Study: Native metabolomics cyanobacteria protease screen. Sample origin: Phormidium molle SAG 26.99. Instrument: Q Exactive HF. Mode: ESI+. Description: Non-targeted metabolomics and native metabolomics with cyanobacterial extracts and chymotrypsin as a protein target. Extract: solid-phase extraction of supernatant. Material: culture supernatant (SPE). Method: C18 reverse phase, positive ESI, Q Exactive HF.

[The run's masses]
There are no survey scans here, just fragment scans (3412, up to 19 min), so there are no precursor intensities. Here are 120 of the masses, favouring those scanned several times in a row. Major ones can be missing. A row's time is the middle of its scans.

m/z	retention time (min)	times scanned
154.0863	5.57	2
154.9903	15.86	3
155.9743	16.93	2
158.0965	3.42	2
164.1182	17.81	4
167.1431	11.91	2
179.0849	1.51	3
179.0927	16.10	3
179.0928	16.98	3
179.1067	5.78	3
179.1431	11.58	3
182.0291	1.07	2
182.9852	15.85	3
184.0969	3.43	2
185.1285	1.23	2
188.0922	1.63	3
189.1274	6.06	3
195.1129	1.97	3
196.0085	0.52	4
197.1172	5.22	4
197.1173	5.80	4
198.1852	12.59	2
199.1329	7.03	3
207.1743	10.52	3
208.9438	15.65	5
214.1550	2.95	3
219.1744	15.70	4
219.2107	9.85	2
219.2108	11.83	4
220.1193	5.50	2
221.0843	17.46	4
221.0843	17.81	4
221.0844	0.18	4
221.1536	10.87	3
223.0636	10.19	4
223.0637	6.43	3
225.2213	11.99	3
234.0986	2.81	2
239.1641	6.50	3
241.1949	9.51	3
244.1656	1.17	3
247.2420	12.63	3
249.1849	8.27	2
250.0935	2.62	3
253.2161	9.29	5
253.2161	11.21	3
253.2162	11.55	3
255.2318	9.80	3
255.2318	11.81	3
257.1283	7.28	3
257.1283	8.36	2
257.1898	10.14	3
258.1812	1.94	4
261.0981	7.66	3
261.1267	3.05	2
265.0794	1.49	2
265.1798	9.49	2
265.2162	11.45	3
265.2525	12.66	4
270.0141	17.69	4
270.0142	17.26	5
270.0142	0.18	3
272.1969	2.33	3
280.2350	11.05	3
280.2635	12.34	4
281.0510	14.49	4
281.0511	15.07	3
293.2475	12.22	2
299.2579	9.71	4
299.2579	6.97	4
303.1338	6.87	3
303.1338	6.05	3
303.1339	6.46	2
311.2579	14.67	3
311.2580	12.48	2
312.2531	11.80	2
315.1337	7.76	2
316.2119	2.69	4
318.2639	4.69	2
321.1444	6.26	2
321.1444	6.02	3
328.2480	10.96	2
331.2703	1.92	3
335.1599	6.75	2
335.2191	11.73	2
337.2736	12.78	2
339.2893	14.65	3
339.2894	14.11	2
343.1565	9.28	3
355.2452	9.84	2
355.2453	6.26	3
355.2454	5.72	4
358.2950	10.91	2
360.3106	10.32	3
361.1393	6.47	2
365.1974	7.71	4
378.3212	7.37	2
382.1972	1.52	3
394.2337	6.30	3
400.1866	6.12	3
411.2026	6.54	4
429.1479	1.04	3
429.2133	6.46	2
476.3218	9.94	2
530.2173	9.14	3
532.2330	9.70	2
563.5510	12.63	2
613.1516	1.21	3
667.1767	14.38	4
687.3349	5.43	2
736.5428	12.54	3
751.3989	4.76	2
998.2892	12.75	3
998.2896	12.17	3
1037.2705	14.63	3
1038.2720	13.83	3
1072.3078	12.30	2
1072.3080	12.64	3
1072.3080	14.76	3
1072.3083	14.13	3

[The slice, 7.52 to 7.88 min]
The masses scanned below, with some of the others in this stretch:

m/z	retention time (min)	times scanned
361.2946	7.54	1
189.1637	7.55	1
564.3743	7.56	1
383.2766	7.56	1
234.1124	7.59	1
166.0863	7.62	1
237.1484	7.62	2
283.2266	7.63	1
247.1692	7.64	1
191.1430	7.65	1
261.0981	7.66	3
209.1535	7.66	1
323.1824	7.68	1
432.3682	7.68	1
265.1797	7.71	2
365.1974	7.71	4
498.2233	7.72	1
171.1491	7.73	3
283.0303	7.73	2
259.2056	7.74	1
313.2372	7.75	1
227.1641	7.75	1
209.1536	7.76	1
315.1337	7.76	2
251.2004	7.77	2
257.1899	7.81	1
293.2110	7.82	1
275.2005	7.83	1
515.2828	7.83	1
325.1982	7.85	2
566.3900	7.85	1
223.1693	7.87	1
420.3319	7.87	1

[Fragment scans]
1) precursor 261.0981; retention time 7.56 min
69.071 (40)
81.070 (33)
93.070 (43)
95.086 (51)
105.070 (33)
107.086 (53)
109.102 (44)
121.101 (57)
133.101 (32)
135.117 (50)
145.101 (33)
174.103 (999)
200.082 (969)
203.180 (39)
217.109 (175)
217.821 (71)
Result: Ion C12H13N4O3+, likely [M+H]+ of C12H12N4O3; structure open.
Annotated peaks: 93.070: C7H9+ | 107.086: C8H11+ | 121.101: C9H13+ | 174.103: C10H12N3+ | 200.082: C11H10N3O+ | 217.109: C11H13N4O+

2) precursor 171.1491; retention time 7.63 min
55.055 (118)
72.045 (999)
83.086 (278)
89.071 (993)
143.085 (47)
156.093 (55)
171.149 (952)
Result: Ion C9H19N2O+, likely [M+H]+ of C9H18N2O; structure open.
Annotated peaks: 55.055: C4H7+ | 72.045: C3H6NO+ | 83.086: C6H11+ | 89.071: C3H9N2O+ | 171.149: C9H19N2O+ precursor
Possible structures for C9H18N2O [M+H]+ (probability): 0.28 3-Cyclohexyl-1,1-dimethylurea, CN(C)C(=O)NC1CCCCC1 | 0.72 not listed

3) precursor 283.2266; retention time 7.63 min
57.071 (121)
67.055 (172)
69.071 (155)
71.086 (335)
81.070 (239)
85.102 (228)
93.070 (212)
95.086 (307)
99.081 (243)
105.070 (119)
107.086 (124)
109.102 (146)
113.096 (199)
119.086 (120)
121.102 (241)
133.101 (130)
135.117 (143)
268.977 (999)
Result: Composition C17H31O3+; not identified further.
Annotated peaks: 57.071: C4H9+ | 67.055: C5H7+ | 69.071: C5H9+ | 71.086: C5H11+ | 81.070: C6H9+ | 85.102: C6H13+ | 93.070: C7H9+ | 95.086: C7H11+ | 99.081: C6H11O+ | 105.070: C8H9+ | 107.086: C8H11+ | 109.102: C8H13+ | 113.096: C7H13O+ | 119.086: C9H11+ | 121.102: C9H13+ | 133.101: C10H13+ | 135.117: C10H15+

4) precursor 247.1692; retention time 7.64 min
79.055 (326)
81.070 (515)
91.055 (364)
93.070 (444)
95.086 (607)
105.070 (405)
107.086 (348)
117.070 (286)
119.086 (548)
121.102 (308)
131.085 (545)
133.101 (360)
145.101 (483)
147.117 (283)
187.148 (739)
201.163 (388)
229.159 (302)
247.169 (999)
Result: Composition C16H23O2+; not identified further.
Annotated peaks: 79.055: C6H7+ | 81.070: C6H9+ | 91.055: C7H7+ | 93.070: C7H9+ | 95.086: C7H11+ | 105.070: C8H9+ | 107.086: C8H11+ | 117.070: C9H9+ | 119.086: C9H11+ | 121.102: C9H13+ | 131.085: C10H11+ | 133.101: C10H13+ | 145.101: C11H13+ | 147.117: C11H15+ | 187.148: C14H19+ | 201.163: C15H21+ | 229.159: C16H21O+ | 247.169: C16H23O2+ precursor

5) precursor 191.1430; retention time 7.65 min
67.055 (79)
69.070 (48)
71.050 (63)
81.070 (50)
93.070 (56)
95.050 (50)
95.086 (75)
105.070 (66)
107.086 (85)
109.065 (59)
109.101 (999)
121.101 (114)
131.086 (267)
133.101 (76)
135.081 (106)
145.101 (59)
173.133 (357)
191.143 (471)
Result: Composition C13H19O+; not identified further.
Annotated peaks: 67.055: C5H7+ | 69.070: C5H9+ | 71.050: C4H7O+ | 81.070: C6H9+ | 93.070: C7H9+ | 95.050: C6H7O+ | 95.086: C7H11+ | 105.070: C8H9+ | 107.086: C8H11+ | 109.065: C7H9O+ | 109.101: C8H13+ | 121.101: C9H13+ | 131.086: C10H11+ | 133.101: C10H13+ | 135.081: C9H11O+ | 145.101: C11H13+ | 173.133: C13H17+ | 191.143: C13H19O+ precursor

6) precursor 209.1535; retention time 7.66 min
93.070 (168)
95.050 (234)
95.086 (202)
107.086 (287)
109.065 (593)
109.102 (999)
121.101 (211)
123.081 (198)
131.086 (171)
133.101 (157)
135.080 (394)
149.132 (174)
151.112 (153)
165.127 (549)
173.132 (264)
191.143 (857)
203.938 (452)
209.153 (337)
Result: Composition C13H21O2+; not identified further.
Annotated peaks: 93.070: C7H9+ | 95.050: C6H7O+ | 95.086: C7H11+ | 107.086: C8H11+ | 109.065: C7H9O+ | 109.102: C8H13+ | 121.101: C9H13+ | 123.081: C8H11O+ | 131.086: C10H11+ | 133.101: C10H13+ | 135.080: C9H11O+ | 149.132: C11H17+ | 151.112: C10H15O+ | 165.127: C11H17O+ | 173.132: C13H17+ | 191.143: C13H19O+ | 209.153: C13H21O2+ precursor

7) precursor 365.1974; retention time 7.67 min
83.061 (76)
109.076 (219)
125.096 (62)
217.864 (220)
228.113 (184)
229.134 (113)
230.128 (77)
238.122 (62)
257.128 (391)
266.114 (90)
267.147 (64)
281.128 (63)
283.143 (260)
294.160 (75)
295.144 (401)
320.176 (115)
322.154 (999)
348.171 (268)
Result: Mass differences fit NH3 to 348.171, CH3NO to 320.176. Small ions: 109.076 C6H9N2+, 83.061 C4H7N2+.

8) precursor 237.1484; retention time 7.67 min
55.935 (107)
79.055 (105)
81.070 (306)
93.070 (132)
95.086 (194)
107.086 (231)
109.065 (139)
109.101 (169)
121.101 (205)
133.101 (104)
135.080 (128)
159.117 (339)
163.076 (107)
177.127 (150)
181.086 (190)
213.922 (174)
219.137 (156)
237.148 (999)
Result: Composition C14H21O3+; not identified further.
Annotated peaks: 79.055: C6H7+ | 81.070: C6H9+ | 93.070: C7H9+ | 95.086: C7H11+ | 107.086: C8H11+ | 109.065: C7H9O+ | 109.101: C8H13+ | 121.101: C9H13+ | 133.101: C10H13+ | 135.080: C9H11O+ | 159.117: C12H15+ | 163.076: C10H11O2+ | 181.086: C10H13O3+ | 237.148: C14H21O3+ precursor

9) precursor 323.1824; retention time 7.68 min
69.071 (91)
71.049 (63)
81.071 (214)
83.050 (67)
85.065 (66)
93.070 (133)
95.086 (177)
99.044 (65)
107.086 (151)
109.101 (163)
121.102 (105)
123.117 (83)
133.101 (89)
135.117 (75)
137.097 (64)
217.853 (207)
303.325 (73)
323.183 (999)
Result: Small ions: 137.097 C9H13O+, 135.117 C10H15+, 133.101 C10H13+, 123.117 C9H15+, 121.102 C9H13+, 109.101 C8H13+, 107.086 C8H11+, 99.044 C5H7O2+, 95.086 C7H11+, 93.070 C7H9+, 85.065 C5H9O+, 83.050 C5H7O+, 81.071 C6H9+, 71.049 C4H7O+, 69.071 C5H9+.

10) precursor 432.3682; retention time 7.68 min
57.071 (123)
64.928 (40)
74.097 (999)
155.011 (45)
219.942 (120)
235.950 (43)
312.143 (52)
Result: Ion formula probably C24H50NO5+.
Annotated peaks: 57.071: C4H9+ | 74.097: C4H12N+

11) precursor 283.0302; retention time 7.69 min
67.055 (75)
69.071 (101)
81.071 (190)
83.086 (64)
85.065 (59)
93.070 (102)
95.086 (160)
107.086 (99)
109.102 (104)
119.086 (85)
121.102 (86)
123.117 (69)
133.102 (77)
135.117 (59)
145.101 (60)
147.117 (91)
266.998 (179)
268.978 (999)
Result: Likely inorganic or metal-containing ion. A better scan would help confirm this.

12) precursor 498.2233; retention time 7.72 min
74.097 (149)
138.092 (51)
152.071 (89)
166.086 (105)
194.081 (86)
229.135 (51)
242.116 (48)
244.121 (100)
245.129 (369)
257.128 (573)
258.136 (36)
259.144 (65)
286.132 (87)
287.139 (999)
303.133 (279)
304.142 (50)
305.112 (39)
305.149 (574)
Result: Composition C26H32N3O7+; not identified further.

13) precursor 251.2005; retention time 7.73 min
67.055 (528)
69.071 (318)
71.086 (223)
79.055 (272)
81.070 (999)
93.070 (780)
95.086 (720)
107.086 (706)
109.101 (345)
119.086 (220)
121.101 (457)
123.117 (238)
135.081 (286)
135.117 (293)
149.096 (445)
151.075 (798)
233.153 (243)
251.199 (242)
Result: Composition C16H27O2+; not identified further. Class: Fatty Acyls.
Annotated peaks: 67.055: C5H7+ | 69.071: C5H9+ | 71.086: C5H11+ | 79.055: C6H7+ | 81.070: C6H9+ | 93.070: C7H9+ | 95.086: C7H11+ | 107.086: C8H11+ | 109.101: C8H13+ | 119.086: C9H11+ | 121.101: C9H13+ | 123.117: C9H15+ | 135.081: C9H11O+ | 135.117: C10H15+ | 149.096: C10H13O+ | 151.075: C9H11O2+ | 251.199: C16H27O2+ precursor

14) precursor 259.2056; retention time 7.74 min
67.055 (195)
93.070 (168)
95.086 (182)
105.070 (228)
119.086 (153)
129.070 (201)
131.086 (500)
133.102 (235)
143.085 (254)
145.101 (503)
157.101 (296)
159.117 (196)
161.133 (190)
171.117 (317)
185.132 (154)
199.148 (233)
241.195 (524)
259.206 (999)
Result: Composition C18H27O+; not identified further. Class: Fatty Acyls.
Annotated peaks: 67.055: C5H7+ | 93.070: C7H9+ | 95.086: C7H11+ | 105.070: C8H9+ | 119.086: C9H11+ | 129.070: C10H9+ | 131.086: C10H11+ | 133.102: C10H13+ | 143.085: C11H11+ | 145.101: C11H13+ | 157.101: C12H13+ | 159.117: C12H15+ | 161.133: C12H17+ | 171.117: C13H15+ | 185.132: C14H17+ | 199.148: C15H19+ | 241.195: C18H25+ | 259.206: C18H27O+ precursor

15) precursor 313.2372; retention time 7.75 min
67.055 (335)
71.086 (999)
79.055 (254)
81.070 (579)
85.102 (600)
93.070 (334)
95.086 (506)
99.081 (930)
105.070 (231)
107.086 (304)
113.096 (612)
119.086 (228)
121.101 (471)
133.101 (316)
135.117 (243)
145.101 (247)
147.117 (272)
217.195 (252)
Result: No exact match. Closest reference: FA 18:1;O2 ([M+H-H2O]+ 297.2424), shifted by +15.9949 (+O). (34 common, 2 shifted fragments) That gives C18H33O4+. Likely change: an extra oxygen (hydroxylated or oxidized form). The scaffold is a hypothesis.
Annotated peaks: 67.055: C5H7+ | 71.086: C5H11+ | 79.055: C6H7+ | 81.070: C6H9+ | 85.102: C6H13+ | 93.070: C7H9+ | 95.086: C7H11+ | 99.081: C6H11O+ | 105.070: C8H9+ | 107.086: C8H11+ | 113.096: C7H13O+ | 119.086: C9H11+ | 121.101: C9H13+ | 133.101: C10H13+ | 135.117: C10H15+ | 145.101: C11H13+ | 147.117: C11H15+

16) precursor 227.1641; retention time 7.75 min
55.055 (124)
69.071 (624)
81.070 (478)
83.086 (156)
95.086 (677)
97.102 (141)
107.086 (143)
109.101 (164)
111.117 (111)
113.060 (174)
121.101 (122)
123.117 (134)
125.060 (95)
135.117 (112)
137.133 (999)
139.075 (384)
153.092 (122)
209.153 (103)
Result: Composition C13H23O3+; not identified further.
Annotated peaks: 55.055: C4H7+ | 69.071: C5H9+ | 81.070: C6H9+ | 83.086: C6H11+ | 95.086: C7H11+ | 97.102: C7H13+ | 107.086: C8H11+ | 109.101: C8H13+ | 111.117: C8H15+ | 113.060: C6H9O2+ | 121.101: C9H13+ | 123.117: C9H15+ | 125.060: C7H9O2+ | 135.117: C10H15+ | 137.133: C10H17+ | 139.075: C8H11O2+ | 153.092: C9H13O2+ | 209.153: C13H21O2+

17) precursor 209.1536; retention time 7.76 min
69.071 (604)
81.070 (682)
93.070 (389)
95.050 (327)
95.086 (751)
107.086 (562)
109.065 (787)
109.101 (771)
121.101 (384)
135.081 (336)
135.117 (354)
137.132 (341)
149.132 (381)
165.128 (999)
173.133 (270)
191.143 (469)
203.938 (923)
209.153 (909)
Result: Composition C13H21O2+; not identified further.
Annotated peaks: 69.071: C5H9+ | 81.070: C6H9+ | 93.070: C7H9+ | 95.050: C6H7O+ | 95.086: C7H11+ | 107.086: C8H11+ | 109.065: C7H9O+ | 109.101: C8H13+ | 121.101: C9H13+ | 135.081: C9H11O+ | 135.117: C10H15+ | 137.132: C10H17+ | 149.132: C11H17+ | 165.128: C11H17O+ | 173.133: C13H17+ | 209.153: C13H21O2+ precursor

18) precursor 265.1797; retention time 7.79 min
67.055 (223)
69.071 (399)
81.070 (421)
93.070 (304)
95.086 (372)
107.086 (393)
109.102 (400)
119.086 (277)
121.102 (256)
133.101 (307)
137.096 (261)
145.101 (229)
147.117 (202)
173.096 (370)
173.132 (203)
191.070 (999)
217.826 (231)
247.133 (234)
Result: Composition C16H25O3+; not identified further.
Annotated peaks: 67.055: C5H7+ | 69.071: C5H9+ | 81.070: C6H9+ | 93.070: C7H9+ | 95.086: C7H11+ | 107.086: C8H11+ | 109.102: C8H13+ | 119.086: C9H11+ | 121.102: C9H13+ | 133.101: C10H13+ | 137.096: C9H13O+ | 145.101: C11H13+ | 147.117: C11H15+ | 173.132: C13H17+

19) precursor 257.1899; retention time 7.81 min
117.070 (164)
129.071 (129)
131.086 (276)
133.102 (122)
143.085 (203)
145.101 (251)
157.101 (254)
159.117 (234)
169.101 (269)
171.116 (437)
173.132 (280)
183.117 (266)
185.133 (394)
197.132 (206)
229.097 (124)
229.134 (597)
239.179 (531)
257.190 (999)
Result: Composition C18H25O+; not identified further.
Annotated peaks: 117.070: C9H9+ | 129.071: C10H9+ | 131.086: C10H11+ | 133.102: C10H13+ | 143.085: C11H11+ | 145.101: C11H13+ | 157.101: C12H13+ | 159.117: C12H15+ | 169.101: C13H13+ | 173.132: C13H17+ | 183.117: C14H15+ | 185.133: C14H17+ | 197.132: C15H17+ | 257.190: C18H25O+ precursor
Possible structures for C18H24O [M+H]+ (probability): 0.10 CC(C)c1ccc2c(c1)CCC1C(=O)CCCC21C | 0.05 Cc1ccc2c(c1)C1(C)CCCC(C)(C=O)C1CC2 | 0.85 not listed

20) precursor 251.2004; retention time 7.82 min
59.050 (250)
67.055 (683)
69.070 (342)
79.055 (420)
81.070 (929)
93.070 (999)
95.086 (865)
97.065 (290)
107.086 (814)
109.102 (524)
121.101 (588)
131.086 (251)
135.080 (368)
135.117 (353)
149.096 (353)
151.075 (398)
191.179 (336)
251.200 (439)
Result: Composition C16H27O2+; not identified further. Class: Fatty Acyls.
Annotated peaks: 59.050: C3H7O+ | 67.055: C5H7+ | 69.070: C5H9+ | 79.055: C6H7+ | 81.070: C6H9+ | 93.070: C7H9+ | 95.086: C7H11+ | 97.065: C6H9O+ | 107.086: C8H11+ | 109.102: C8H13+ | 121.101: C9H13+ | 131.086: C10H11+ | 135.080: C9H11O+ | 135.117: C10H15+ | 149.096: C10H13O+ | 151.075: C9H11O2+ | 191.179: C14H23+ | 251.200: C16H27O2+ precursor

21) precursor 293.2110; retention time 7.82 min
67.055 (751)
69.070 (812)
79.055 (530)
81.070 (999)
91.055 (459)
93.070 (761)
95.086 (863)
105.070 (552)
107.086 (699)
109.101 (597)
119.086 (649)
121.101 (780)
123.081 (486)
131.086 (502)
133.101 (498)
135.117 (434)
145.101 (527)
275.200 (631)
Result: Composition C18H29O3+; not identified further. Class: Fatty Acyls.
Annotated peaks: 67.055: C5H7+ | 69.070: C5H9+ | 79.055: C6H7+ | 81.070: C6H9+ | 91.055: C7H7+ | 93.070: C7H9+ | 95.086: C7H11+ | 105.070: C8H9+ | 107.086: C8H11+ | 109.101: C8H13+ | 119.086: C9H11+ | 121.101: C9H13+ | 123.081: C8H11O+ | 131.086: C10H11+ | 133.101: C10H13+ | 135.117: C10H15+ | 145.101: C11H13+

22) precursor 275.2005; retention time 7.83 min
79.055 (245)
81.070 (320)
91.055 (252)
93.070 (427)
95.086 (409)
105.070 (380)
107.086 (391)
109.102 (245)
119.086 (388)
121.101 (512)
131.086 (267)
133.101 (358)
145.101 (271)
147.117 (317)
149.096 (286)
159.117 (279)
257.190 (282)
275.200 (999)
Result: Composition C18H27O2+; not identified further.
Annotated peaks: 79.055: C6H7+ | 81.070: C6H9+ | 91.055: C7H7+ | 93.070: C7H9+ | 95.086: C7H11+ | 105.070: C8H9+ | 107.086: C8H11+ | 109.102: C8H13+ | 119.086: C9H11+ | 121.101: C9H13+ | 131.086: C10H11+ | 133.101: C10H13+ | 145.101: C11H13+ | 147.117: C11H15+ | 149.096: C10H13O+ | 159.117: C12H15+ | 257.190: C18H25O+ | 275.200: C18H27O2+ precursor

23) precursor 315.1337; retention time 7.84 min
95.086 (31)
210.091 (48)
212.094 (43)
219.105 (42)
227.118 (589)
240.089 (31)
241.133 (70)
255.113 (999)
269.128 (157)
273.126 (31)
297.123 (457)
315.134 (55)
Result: Ion C17H19N2O4+, likely [M+H]+ of C17H18N2O4; structure open.
Annotated peaks: 210.091: C14H12NO+ | 227.118: C14H15N2O+ | 241.133: C15H17N2O+ | 255.113: C15H15N2O2+ | 269.128: C16H17N2O2+ | 297.123: C17H17N2O3+ | 315.134: C17H19N2O4+ precursor

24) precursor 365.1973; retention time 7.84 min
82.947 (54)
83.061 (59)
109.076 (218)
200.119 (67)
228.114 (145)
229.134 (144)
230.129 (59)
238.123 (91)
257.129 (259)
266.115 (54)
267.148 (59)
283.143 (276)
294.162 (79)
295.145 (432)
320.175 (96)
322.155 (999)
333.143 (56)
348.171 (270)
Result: Formula only (level 4): C21H24N4O2, [M+H]+.
Annotated peaks: 83.061: C4H7N2+ | 109.076: C6H9N2+ | 200.119: C12H14N3+ | 228.114: C13H14N3O+ | 229.134: C14H17N2O+ | 230.129: C13H16N3O+ | 238.123: C16H16NO+ | 257.129: C15H17N2O2+ | 294.162: C18H20N3O+ | 295.145: C18H19N2O2+ | 322.155: C19H20N3O2+ | 348.171: C21H22N3O2+

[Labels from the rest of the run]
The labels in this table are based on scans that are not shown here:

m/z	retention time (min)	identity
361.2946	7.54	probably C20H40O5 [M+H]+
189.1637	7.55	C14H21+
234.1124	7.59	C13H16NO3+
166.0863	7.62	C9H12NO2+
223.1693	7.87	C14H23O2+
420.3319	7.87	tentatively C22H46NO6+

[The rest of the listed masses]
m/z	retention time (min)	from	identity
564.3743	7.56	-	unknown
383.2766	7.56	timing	probably [M+Na]+ of the molecule that gives 361.2946 (C20H40O5)
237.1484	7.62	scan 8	C14H21O3+
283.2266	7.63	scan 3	C17H31O3+
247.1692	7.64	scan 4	C16H23O2+
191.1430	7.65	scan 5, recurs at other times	C13H19O+ (perhaps background, or a peak's tail)
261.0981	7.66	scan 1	probably C12H12N4O3 [M+H]+
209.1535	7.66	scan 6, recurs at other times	C13H21O2+ (perhaps background, or a peak's tail)
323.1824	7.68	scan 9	unknown
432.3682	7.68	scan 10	tentatively C24H50NO5+
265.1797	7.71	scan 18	C16H25O3+
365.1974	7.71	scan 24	probably C21H24N4O2 [M+H]+
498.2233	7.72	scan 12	probably C26H32N3O7+
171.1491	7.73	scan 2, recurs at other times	probably C9H18N2O [M+H]+ (perhaps background, or a peak's tail)
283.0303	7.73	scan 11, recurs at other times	probably an inorganic or metal-containing ion (perhaps background, or a peak's tail)
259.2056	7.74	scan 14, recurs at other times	C18H27O+ (perhaps background, or a peak's tail)
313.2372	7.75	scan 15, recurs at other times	C18H33O4+ (perhaps background, or a peak's tail)
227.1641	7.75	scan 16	C13H23O3+
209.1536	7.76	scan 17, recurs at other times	C13H21O2+ (perhaps background, or a peak's tail)
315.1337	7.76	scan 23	probably C17H18N2O4 [M+H]+
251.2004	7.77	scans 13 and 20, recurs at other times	C16H27O2+ (perhaps background, or a peak's tail)
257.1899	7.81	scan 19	C18H25O+
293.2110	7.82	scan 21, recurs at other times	C18H29O3+ (perhaps background, or a peak's tail)
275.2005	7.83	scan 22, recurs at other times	C18H27O2+ (perhaps background, or a peak's tail)
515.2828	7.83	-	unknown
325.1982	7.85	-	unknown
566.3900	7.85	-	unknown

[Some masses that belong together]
- At 7.54 min, 2 masses probably come from one molecule, C20H40O5: 361.2946 [M+H]+ and 383.2766 [M+Na]+.